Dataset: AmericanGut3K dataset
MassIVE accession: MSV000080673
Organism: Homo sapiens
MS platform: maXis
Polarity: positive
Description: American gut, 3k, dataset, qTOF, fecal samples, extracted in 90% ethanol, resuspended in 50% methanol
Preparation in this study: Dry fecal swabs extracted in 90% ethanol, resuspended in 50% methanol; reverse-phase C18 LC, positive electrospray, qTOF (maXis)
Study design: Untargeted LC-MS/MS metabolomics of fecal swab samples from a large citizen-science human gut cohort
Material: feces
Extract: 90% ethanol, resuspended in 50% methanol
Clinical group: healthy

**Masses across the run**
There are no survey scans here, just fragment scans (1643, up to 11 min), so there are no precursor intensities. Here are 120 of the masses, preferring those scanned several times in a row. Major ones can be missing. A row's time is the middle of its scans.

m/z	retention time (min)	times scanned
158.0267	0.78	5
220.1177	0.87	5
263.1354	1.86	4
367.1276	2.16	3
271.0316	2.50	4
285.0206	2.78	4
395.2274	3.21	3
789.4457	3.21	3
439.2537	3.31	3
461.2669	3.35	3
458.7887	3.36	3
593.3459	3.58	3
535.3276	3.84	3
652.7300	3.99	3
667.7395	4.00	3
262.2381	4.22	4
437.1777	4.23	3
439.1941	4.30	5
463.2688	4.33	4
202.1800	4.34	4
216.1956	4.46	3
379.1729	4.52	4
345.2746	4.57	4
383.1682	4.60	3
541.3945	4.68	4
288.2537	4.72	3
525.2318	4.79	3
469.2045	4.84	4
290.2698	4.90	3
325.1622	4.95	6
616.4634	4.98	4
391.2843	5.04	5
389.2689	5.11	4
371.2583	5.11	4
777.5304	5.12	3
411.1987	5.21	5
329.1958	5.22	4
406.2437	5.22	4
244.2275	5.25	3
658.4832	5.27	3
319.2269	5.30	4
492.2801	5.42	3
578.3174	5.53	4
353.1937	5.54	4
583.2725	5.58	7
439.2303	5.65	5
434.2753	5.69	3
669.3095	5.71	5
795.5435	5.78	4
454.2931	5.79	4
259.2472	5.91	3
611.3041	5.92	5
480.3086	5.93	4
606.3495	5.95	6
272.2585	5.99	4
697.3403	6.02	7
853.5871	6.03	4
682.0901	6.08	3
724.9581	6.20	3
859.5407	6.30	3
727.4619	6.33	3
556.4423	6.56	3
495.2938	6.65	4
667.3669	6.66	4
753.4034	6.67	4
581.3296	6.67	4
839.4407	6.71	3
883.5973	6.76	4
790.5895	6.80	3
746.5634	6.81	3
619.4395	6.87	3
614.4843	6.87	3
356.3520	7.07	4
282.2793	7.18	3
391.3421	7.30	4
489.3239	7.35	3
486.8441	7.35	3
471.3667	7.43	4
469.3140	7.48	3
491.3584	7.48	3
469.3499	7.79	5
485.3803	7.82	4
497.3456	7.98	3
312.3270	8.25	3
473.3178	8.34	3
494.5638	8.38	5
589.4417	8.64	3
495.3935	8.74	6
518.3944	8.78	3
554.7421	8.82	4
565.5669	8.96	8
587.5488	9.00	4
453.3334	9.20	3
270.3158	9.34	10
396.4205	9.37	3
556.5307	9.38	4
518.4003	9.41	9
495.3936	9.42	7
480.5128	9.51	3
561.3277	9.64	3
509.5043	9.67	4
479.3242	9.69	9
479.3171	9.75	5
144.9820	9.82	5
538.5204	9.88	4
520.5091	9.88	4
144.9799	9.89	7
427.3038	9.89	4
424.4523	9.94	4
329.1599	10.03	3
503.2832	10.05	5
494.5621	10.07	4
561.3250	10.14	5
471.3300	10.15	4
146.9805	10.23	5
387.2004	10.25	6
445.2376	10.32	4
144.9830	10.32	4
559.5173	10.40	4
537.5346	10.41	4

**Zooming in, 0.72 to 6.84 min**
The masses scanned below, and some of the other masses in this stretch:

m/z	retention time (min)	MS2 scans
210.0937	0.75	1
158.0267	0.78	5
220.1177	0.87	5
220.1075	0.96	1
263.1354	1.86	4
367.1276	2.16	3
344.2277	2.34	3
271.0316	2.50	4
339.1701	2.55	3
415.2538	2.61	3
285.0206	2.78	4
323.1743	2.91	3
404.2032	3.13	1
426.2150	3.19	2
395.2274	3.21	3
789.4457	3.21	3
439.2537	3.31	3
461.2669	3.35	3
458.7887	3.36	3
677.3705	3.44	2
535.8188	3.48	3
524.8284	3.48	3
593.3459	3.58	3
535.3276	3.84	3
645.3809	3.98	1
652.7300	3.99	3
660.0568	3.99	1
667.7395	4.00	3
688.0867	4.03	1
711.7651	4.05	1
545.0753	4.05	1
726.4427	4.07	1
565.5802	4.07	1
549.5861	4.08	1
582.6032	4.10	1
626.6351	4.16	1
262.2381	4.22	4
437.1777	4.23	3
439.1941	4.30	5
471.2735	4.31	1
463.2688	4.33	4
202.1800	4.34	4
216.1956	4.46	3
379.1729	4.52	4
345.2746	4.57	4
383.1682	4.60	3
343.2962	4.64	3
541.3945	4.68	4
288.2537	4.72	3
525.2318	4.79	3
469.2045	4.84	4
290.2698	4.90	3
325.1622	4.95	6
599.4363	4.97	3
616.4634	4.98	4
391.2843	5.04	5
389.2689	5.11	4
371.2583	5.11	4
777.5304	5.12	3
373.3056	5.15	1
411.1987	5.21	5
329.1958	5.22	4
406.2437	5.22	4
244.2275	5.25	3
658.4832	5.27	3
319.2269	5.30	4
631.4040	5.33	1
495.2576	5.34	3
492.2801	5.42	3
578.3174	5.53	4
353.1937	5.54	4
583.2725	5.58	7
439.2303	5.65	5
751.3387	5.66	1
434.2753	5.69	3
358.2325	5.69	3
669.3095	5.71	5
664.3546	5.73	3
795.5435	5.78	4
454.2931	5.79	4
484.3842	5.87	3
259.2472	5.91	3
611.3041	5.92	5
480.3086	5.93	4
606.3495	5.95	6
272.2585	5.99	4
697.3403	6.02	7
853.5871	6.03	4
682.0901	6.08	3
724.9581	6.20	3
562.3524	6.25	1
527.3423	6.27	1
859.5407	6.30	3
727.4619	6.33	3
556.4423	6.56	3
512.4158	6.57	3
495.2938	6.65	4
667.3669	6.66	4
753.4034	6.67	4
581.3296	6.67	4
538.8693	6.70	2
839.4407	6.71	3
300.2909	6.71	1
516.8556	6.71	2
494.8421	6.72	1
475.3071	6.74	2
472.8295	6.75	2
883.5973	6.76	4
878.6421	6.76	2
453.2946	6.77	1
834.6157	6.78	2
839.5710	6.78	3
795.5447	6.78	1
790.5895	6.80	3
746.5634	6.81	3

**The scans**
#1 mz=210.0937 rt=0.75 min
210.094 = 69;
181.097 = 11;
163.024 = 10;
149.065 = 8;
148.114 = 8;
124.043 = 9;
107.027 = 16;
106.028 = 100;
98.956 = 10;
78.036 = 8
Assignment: Tentative formulas, best first: C11H16NOS+ 0.09.

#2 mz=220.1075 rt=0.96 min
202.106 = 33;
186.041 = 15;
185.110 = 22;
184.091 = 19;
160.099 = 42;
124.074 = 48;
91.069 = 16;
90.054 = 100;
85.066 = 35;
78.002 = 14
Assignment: Small ions: 90.054 C3H8NO2+, 85.066 C5H9O+.

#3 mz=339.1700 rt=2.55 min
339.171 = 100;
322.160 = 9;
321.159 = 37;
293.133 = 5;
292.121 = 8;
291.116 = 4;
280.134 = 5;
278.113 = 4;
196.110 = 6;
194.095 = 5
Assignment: Likely formula C20H22N2O3 ([M+H]+, ion C20H23N2O3+).
Annotated peaks: 339.171: precursor; 321.159: C20H21N2O2+ loss of H2O; 292.121: C18H16N2O2+•; 280.134: C18H18NO2+ loss of C2H5NO; 196.110: C14H14N+ loss of C6H9NO3; 194.095: C14H12N+ loss of C6H11NO3

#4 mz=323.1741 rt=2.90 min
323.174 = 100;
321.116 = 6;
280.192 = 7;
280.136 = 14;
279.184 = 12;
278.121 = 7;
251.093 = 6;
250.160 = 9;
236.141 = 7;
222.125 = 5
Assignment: Ion formula probably C20H23N2O2+.

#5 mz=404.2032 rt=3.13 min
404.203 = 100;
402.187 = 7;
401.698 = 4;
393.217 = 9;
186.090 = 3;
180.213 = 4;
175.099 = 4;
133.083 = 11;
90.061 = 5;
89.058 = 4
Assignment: Ion formula probably C20H31NNaO6+. Another ion of the same compound would help confirm this.

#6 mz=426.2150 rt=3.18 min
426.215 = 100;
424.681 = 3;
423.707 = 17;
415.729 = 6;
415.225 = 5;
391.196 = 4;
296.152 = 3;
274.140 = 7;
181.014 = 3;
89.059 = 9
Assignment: Small ions: 89.059 C4H9O2+. Commonly read as 89.059 (polyethylene glycol unit), though other structures fit.

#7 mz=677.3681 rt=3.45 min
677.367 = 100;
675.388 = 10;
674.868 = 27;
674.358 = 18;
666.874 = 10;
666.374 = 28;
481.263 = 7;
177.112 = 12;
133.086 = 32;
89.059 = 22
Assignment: Ion formula probably C31H58NaO14+. Another ion of the same compound would help confirm this.
Annotated peaks: 677.367: precursor; 89.059: C4H9O2+

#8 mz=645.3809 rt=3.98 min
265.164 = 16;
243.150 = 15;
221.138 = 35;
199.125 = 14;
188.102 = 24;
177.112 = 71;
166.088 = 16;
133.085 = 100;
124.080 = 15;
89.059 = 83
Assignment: Small ions: 89.059 C4H9O2+. Commonly read as 89.059 (polyethylene glycol unit), though other structures fit.

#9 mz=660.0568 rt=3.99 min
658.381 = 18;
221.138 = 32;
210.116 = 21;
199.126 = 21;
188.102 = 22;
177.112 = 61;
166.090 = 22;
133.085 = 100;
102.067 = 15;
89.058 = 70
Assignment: No annotation.

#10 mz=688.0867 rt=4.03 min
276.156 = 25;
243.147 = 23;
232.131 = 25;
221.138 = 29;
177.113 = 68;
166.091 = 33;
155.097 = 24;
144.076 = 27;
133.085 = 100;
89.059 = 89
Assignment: Small ions: 144.076 C5H10N3O2+, 89.059 C4H9O2+. Commonly read as 89.059 (polyethylene glycol unit), though other structures fit.

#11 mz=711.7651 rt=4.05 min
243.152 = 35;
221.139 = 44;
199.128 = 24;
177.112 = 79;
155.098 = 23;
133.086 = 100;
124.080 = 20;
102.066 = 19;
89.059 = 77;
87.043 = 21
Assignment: Small ions: 89.059 C4H9O2+, 87.043 C4H7O2+. Commonly read as 89.059 (polyethylene glycol unit), though other structures fit.

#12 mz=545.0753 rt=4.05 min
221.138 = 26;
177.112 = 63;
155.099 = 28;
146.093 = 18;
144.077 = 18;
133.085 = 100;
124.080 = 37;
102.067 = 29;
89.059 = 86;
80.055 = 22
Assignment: Small ions: 89.059 C4H9O2+. Commonly read as 89.059 (polyethylene glycol unit), though other structures fit.

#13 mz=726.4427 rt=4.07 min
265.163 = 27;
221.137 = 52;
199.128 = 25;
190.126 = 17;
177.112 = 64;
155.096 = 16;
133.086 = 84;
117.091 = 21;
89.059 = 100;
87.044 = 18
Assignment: Small ions: 89.059 C4H9O2+, 87.044 C4H7O2+. Commonly read as 89.059 (polyethylene glycol unit), though other structures fit.

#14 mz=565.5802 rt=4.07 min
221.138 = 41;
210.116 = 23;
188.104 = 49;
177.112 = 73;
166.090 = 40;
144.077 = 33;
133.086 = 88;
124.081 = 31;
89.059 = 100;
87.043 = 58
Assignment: Small ions: 89.059 C4H9O2+. Commonly read as 89.059 (polyethylene glycol unit), though other structures fit.

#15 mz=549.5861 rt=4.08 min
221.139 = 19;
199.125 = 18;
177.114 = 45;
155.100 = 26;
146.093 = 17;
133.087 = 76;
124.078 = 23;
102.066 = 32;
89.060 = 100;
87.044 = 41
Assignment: Small ions: 89.060 C4H9O2+, 87.044 C4H7O2+. Commonly read as 89.060 (polyethylene glycol unit), though other structures fit.

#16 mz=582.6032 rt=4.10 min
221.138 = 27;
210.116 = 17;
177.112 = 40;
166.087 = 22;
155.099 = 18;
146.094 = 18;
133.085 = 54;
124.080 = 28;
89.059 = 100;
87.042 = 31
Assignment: Small ions: 166.087 C9H12NO2+, 89.059 C4H9O2+. Commonly read as 89.059 (polyethylene glycol unit), though other structures fit.

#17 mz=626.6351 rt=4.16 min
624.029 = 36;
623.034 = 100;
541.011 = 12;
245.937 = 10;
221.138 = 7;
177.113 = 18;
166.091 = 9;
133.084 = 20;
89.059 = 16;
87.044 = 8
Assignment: Small ions: 89.059 C4H9O2+, 87.044 C4H7O2+. Commonly read as 89.059 (polyethylene glycol unit), though other structures fit.

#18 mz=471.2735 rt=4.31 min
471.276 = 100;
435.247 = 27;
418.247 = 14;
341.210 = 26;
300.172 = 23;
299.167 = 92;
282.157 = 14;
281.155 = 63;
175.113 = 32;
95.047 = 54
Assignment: No annotation.

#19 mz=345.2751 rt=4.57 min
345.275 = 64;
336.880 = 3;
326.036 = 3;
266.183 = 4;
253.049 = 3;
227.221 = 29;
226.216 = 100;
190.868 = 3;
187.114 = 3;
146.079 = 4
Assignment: Tentatively CCCCCCCCCCCC(=O)NCCN(CCO)CC(=O)O or a related isomer (C18H36N2O4, [M+H]+). This scan alone may not settle the call.
Annotated peaks: 345.275: precursor; 226.216: C14H28NO+ loss of C4H9NO3

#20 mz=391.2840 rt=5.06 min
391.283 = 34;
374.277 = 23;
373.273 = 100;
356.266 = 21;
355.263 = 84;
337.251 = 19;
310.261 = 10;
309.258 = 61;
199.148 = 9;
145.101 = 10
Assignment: Formula C24H38O4, ion [M+H]+. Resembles 12-Ketolithocholic acid (OC1CCC2(C)C(CCC3C2CC(=O)C2(C)C(C(C)CCC(=O)O)CCC32)C1) but not peak for peak; possibly an isomer.
Annotated peaks: 391.283: precursor; 373.273: C24H37O3+ loss of H2O; 355.263: C24H35O2+ loss of 2 H2O; 337.251: C24H33O+ loss of 3 H2O; 309.258: C23H33+; 199.148: C15H19+ loss of C9H20O4; 145.101: C11H13+

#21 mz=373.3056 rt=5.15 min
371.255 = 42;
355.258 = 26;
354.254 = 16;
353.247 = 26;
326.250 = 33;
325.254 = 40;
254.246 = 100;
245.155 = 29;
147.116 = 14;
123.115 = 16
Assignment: Ion formula probably C20H41N2O4+.

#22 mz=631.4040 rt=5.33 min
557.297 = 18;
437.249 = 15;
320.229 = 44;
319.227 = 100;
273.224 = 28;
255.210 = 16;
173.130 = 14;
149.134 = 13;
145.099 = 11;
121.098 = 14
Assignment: Unknown.

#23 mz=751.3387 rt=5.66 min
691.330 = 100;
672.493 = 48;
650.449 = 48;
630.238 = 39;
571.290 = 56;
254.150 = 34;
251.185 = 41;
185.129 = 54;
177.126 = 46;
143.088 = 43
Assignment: Unassigned.

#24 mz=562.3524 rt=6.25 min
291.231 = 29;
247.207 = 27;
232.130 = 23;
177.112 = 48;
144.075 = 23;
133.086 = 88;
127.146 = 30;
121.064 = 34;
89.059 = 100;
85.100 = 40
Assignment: Small ions: 144.075 C5H10N3O2+, 89.059 C4H9O2+, 85.100 C6H13+. Commonly read as 89.059 (polyethylene glycol unit), though other structures fit.

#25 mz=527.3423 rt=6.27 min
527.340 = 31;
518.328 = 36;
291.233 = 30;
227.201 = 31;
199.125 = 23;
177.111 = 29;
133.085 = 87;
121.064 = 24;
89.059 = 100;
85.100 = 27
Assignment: Ion formula probably C25H51O11+. This scan alone may not settle the call.
Annotated peaks: 527.340: precursor; 227.201: C14H27O2+; 121.064: C8H9O+; 89.059: C4H9O2+; 85.100: C6H13+

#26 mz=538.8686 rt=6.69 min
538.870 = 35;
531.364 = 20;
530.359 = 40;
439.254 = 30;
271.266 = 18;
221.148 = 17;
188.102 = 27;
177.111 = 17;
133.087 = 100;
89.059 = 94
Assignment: Small ions: 89.059 C4H9O2+. Commonly read as 89.059 (polyethylene glycol unit), though other structures fit.

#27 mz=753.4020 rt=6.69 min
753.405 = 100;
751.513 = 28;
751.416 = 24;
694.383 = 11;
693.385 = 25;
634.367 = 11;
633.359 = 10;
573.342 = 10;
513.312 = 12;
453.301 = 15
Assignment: Not annotated.

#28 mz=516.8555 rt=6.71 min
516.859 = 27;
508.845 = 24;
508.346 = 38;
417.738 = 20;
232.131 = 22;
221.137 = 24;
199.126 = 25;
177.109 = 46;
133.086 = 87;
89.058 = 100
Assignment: No confident match or formula.

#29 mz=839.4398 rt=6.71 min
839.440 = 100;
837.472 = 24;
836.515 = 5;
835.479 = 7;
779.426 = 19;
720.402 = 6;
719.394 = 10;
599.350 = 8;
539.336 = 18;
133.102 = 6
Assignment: Ion formula probably C41H68NaO16+. This scan alone may not settle the call.

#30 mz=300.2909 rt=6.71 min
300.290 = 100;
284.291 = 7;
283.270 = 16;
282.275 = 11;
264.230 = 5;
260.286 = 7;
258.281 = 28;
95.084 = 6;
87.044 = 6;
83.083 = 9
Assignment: The ion is C18H38NO2+. This scan alone may not settle the call.

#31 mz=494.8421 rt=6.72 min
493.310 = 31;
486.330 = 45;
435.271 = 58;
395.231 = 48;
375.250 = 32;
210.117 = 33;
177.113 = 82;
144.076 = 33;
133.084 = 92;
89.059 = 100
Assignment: Small ions: 144.076 C5H10N3O2+, 89.059 C4H9O2+. Commonly read as 89.059 (polyethylene glycol unit), though other structures fit.

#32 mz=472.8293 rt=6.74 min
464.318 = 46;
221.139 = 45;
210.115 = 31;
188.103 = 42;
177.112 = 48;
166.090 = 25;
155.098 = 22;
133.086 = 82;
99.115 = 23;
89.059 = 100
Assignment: Small ions: 89.059 C4H9O2+. Commonly read as 89.059 (polyethylene glycol unit), though other structures fit.

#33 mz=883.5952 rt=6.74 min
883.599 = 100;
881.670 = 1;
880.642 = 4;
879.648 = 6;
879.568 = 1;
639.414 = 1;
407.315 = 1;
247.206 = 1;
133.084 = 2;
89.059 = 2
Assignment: Ion formula probably C43H88NaO16+. Another ion of the same compound would help confirm this.

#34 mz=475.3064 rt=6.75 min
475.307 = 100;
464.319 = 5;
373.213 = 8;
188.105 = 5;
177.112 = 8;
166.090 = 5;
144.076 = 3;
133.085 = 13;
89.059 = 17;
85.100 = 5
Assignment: Small ions: 144.076 C5H10N3O2+, 89.059 C4H9O2+, 85.100 C6H13+. Commonly read as 89.059 (polyethylene glycol unit), though other structures fit.

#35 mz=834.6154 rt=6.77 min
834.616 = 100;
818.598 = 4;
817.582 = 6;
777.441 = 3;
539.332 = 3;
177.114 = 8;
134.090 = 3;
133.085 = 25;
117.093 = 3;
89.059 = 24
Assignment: Ion formula probably C41H88NO15+.
Annotated peaks: 834.616: precursor; 817.582: C41H85O15+ loss of NH3; 89.059: C4H9O2+

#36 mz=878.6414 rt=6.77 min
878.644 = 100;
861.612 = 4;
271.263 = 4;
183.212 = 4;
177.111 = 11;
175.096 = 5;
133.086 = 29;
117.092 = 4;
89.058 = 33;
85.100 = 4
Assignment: Ion formula probably C43H92NO16+. This scan alone may not settle the call.
Candidates for C43H88O16 [M+NH4]+, with the chance of each: CCCCCCCCCCCCCOCCOCCOCCOCCOCCOCCOCCOCCOCCOCCOCCOCCOCCOCCOCCO (27%); CC(C)CCCCCCCCCCOCCOCCOCCOCCOCCOCCOCCOCCOCCOCCOCCOCCOCCOCCOCCO (3%); something else (70%)
Annotated peaks: 878.644: precursor; 861.612: C43H89O16+ loss of NH3; 271.263: C17H35O2+; 175.096: C8H15O4+

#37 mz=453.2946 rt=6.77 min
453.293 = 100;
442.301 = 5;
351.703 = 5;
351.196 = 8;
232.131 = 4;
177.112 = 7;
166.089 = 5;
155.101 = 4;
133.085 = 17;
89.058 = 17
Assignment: Not annotated.

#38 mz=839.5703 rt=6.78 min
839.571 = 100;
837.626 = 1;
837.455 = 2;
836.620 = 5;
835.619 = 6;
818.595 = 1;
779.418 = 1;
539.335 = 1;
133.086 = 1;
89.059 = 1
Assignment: Ion formula probably C41H84NaO15+. Another ion of the same compound would help confirm this.

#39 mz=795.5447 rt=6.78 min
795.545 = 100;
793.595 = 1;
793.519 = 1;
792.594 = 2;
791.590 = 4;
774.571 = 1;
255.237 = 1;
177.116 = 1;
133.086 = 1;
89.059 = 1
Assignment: Ion formula probably C39H80NaO14+. Another ion of the same compound would help confirm this.

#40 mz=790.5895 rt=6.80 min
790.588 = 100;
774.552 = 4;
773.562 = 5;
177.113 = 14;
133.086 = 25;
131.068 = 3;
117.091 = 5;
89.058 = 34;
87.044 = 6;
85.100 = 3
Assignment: Ion formula probably C39H84NO14+.
Annotated peaks: 790.588: precursor; 774.552: C38H80NO14+ loss of CH4; 773.562: C39H81O14+ loss of NH3; 117.091: C6H13O2+; 87.044: C4H7O2+

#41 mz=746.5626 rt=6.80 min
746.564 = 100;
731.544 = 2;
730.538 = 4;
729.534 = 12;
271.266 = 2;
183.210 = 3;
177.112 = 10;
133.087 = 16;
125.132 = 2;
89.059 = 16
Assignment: Ion formula probably C37H80NO13+.
Candidates for C37H76O13 [M+NH4]+, with the chance of each: CCCCCCCCCCCCCOCCOCCOCCOCCOCCOCCOCCOCCOCCOCCOCCOCCO (28%); CC(C)CCCCCCCCCCOCCOCCOCCOCCOCCOCCOCCOCCOCCOCCOCCOCCO (4%); CCCCCCC(CCCCC)COCCOCCOCCOCCOCCOCCOCCOCCOCCOCCOCCOCCO (3%); something else (65%)
Annotated peaks: 746.564: precursor; 729.534: C37H77O13+ loss of NH3; 183.210: C13H27+; 125.132: C9H17+; 89.059: C4H9O2+

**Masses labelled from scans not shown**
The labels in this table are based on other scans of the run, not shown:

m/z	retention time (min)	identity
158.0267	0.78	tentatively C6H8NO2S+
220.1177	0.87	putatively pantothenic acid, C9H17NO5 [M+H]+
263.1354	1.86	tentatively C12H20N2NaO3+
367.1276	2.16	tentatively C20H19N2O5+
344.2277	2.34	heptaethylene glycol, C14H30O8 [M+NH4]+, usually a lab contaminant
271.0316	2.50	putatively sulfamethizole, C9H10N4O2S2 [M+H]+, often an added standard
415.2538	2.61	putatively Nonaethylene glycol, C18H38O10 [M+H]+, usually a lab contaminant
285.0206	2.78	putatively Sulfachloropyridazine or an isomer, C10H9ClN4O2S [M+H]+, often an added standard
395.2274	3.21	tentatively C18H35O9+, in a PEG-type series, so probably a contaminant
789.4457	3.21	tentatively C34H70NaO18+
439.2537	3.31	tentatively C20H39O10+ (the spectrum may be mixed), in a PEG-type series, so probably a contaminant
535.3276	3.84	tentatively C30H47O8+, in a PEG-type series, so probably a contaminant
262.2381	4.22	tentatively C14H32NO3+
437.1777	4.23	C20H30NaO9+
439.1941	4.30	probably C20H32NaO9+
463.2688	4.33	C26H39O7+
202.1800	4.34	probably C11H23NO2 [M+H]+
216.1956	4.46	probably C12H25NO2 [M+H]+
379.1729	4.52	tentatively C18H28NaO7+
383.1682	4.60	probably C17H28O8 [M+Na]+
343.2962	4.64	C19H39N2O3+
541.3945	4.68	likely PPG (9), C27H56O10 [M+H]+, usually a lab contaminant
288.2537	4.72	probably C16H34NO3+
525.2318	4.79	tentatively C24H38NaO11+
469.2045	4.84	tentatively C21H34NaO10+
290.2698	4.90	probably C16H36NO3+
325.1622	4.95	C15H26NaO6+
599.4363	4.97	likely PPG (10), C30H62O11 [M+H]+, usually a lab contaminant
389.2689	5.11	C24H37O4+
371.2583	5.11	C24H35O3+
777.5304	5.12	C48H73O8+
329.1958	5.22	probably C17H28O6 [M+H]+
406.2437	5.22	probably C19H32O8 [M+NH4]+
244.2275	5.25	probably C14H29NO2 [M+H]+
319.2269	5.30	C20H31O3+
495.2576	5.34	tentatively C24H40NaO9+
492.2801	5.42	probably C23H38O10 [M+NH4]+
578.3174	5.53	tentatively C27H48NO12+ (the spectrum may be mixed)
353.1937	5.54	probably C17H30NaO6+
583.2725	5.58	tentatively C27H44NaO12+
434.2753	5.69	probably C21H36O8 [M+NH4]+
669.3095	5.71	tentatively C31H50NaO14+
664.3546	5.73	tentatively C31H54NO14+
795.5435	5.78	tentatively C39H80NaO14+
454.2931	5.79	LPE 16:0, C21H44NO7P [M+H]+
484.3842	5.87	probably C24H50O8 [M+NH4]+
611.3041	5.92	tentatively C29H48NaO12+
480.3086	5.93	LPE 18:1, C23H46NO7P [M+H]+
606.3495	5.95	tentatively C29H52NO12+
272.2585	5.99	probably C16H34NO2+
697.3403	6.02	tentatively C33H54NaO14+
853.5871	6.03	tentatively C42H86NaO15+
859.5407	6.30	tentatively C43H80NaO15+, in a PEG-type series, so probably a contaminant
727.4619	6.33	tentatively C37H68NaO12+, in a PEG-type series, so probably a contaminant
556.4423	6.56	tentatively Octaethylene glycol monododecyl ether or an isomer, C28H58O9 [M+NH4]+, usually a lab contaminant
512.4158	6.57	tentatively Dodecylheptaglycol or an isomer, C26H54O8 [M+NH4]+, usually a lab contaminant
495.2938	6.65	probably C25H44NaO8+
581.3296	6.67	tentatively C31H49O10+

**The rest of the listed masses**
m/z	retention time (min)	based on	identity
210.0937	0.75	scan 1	unassigned
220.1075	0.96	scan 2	unassigned
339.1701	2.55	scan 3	probably C20H22N2O3 [M+H]+
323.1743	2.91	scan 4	tentatively C20H23N2O2+
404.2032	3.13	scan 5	tentatively C20H31NNaO6+
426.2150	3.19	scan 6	unassigned
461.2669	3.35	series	probably an ethoxylated polymer, one of a series with steps of C2H4O
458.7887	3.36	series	probably an ethoxylated polymer, one of a series with steps of C2H4O
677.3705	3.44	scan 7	tentatively C31H58NaO14+, in a PEG-type series, so probably a contaminant
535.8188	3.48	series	probably an ethoxylated polymer, one of a series with steps of C2H4O
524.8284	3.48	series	probably an ethoxylated polymer, one of a series with steps of C2H4O
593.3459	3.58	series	probably an ethoxylated polymer, one of a series with steps of C2H4O
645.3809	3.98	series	probably an ethoxylated polymer, one of a series with steps of C2H4O
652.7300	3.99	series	probably an ethoxylated polymer, one of a series with steps of C2H4O
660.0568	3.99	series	probably an ethoxylated polymer, one of a series with steps of C2H4O
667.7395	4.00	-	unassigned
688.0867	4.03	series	probably an ethoxylated polymer, one of a series with steps of C2H4O
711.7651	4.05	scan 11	unassigned
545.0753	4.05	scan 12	unassigned
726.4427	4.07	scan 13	unassigned
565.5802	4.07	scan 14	unassigned
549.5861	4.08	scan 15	unassigned
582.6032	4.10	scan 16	unassigned
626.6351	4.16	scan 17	unassigned
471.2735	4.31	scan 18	unassigned
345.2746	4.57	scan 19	tentatively CCCCCCCCCCCC(=O)NCCN(CCO)CC(=O)O or an isomer, C18H36N2O4 [M+H]+, usually a lab contaminant
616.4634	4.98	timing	probably [M+NH4]+ of the molecule that gives 599.4363 (likely PPG (10)), usually a lab contaminant
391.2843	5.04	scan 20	tentatively 12-Ketolithocholic acid or an isomer, C24H38O4 [M+H]+
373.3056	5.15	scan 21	tentatively C20H41N2O4+
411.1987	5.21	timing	probably [M+Na]+ of the molecule that gives 406.2437 (C19H32O8)
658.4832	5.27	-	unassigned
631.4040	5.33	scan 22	unassigned
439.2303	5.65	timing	probably [M+Na]+ of the molecule that gives 434.2753 (C21H36O8)
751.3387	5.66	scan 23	unassigned
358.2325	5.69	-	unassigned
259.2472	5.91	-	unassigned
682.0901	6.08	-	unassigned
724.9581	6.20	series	probably an ethoxylated polymer, one of a series with steps of C2H4O
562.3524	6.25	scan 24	unassigned
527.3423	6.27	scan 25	tentatively C25H51O11+
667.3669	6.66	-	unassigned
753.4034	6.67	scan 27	unassigned
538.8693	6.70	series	probably an ethoxylated polymer, one of a series with steps of C2H4O
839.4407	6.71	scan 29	tentatively C41H68NaO16+
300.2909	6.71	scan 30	probably C18H38NO2+
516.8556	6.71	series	probably an ethoxylated polymer, one of a series with steps of C2H4O
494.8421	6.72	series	probably an ethoxylated polymer, one of a series with steps of C2H4O
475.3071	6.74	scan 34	unassigned
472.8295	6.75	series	probably an ethoxylated polymer, one of a series with steps of C2H4O
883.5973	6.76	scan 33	tentatively C43H88NaO16+
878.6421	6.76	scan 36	tentatively C43H92NO16+, in a PEG-type series, so probably a contaminant
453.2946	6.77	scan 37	unassigned
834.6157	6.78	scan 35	tentatively C41H88NO15+, in a PEG-type series, so probably a contaminant
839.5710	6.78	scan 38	tentatively C41H84NaO15+
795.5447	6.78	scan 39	tentatively C39H80NaO14+
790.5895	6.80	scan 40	tentatively C39H84NO14+, in a PEG-type series, so probably a contaminant
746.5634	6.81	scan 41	tentatively C37H80NO13+, in a PEG-type series, so probably a contaminant

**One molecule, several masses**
- At 4.97 min, 2 masses probably come from one molecule, likely PPG (10) (C30H62O11), usually a lab contaminant: 599.4363 [M+H]+ and 616.4634 [M+NH4]+.
- At 5.22 min, 2 masses probably come from one molecule, C19H32O8: 406.2437 [M+NH4]+ and 411.1987 [M+Na]+.
- At 5.69 min, 2 masses probably come from one molecule, C21H36O8: 434.2753 [M+NH4]+ and 439.2303 [M+Na]+.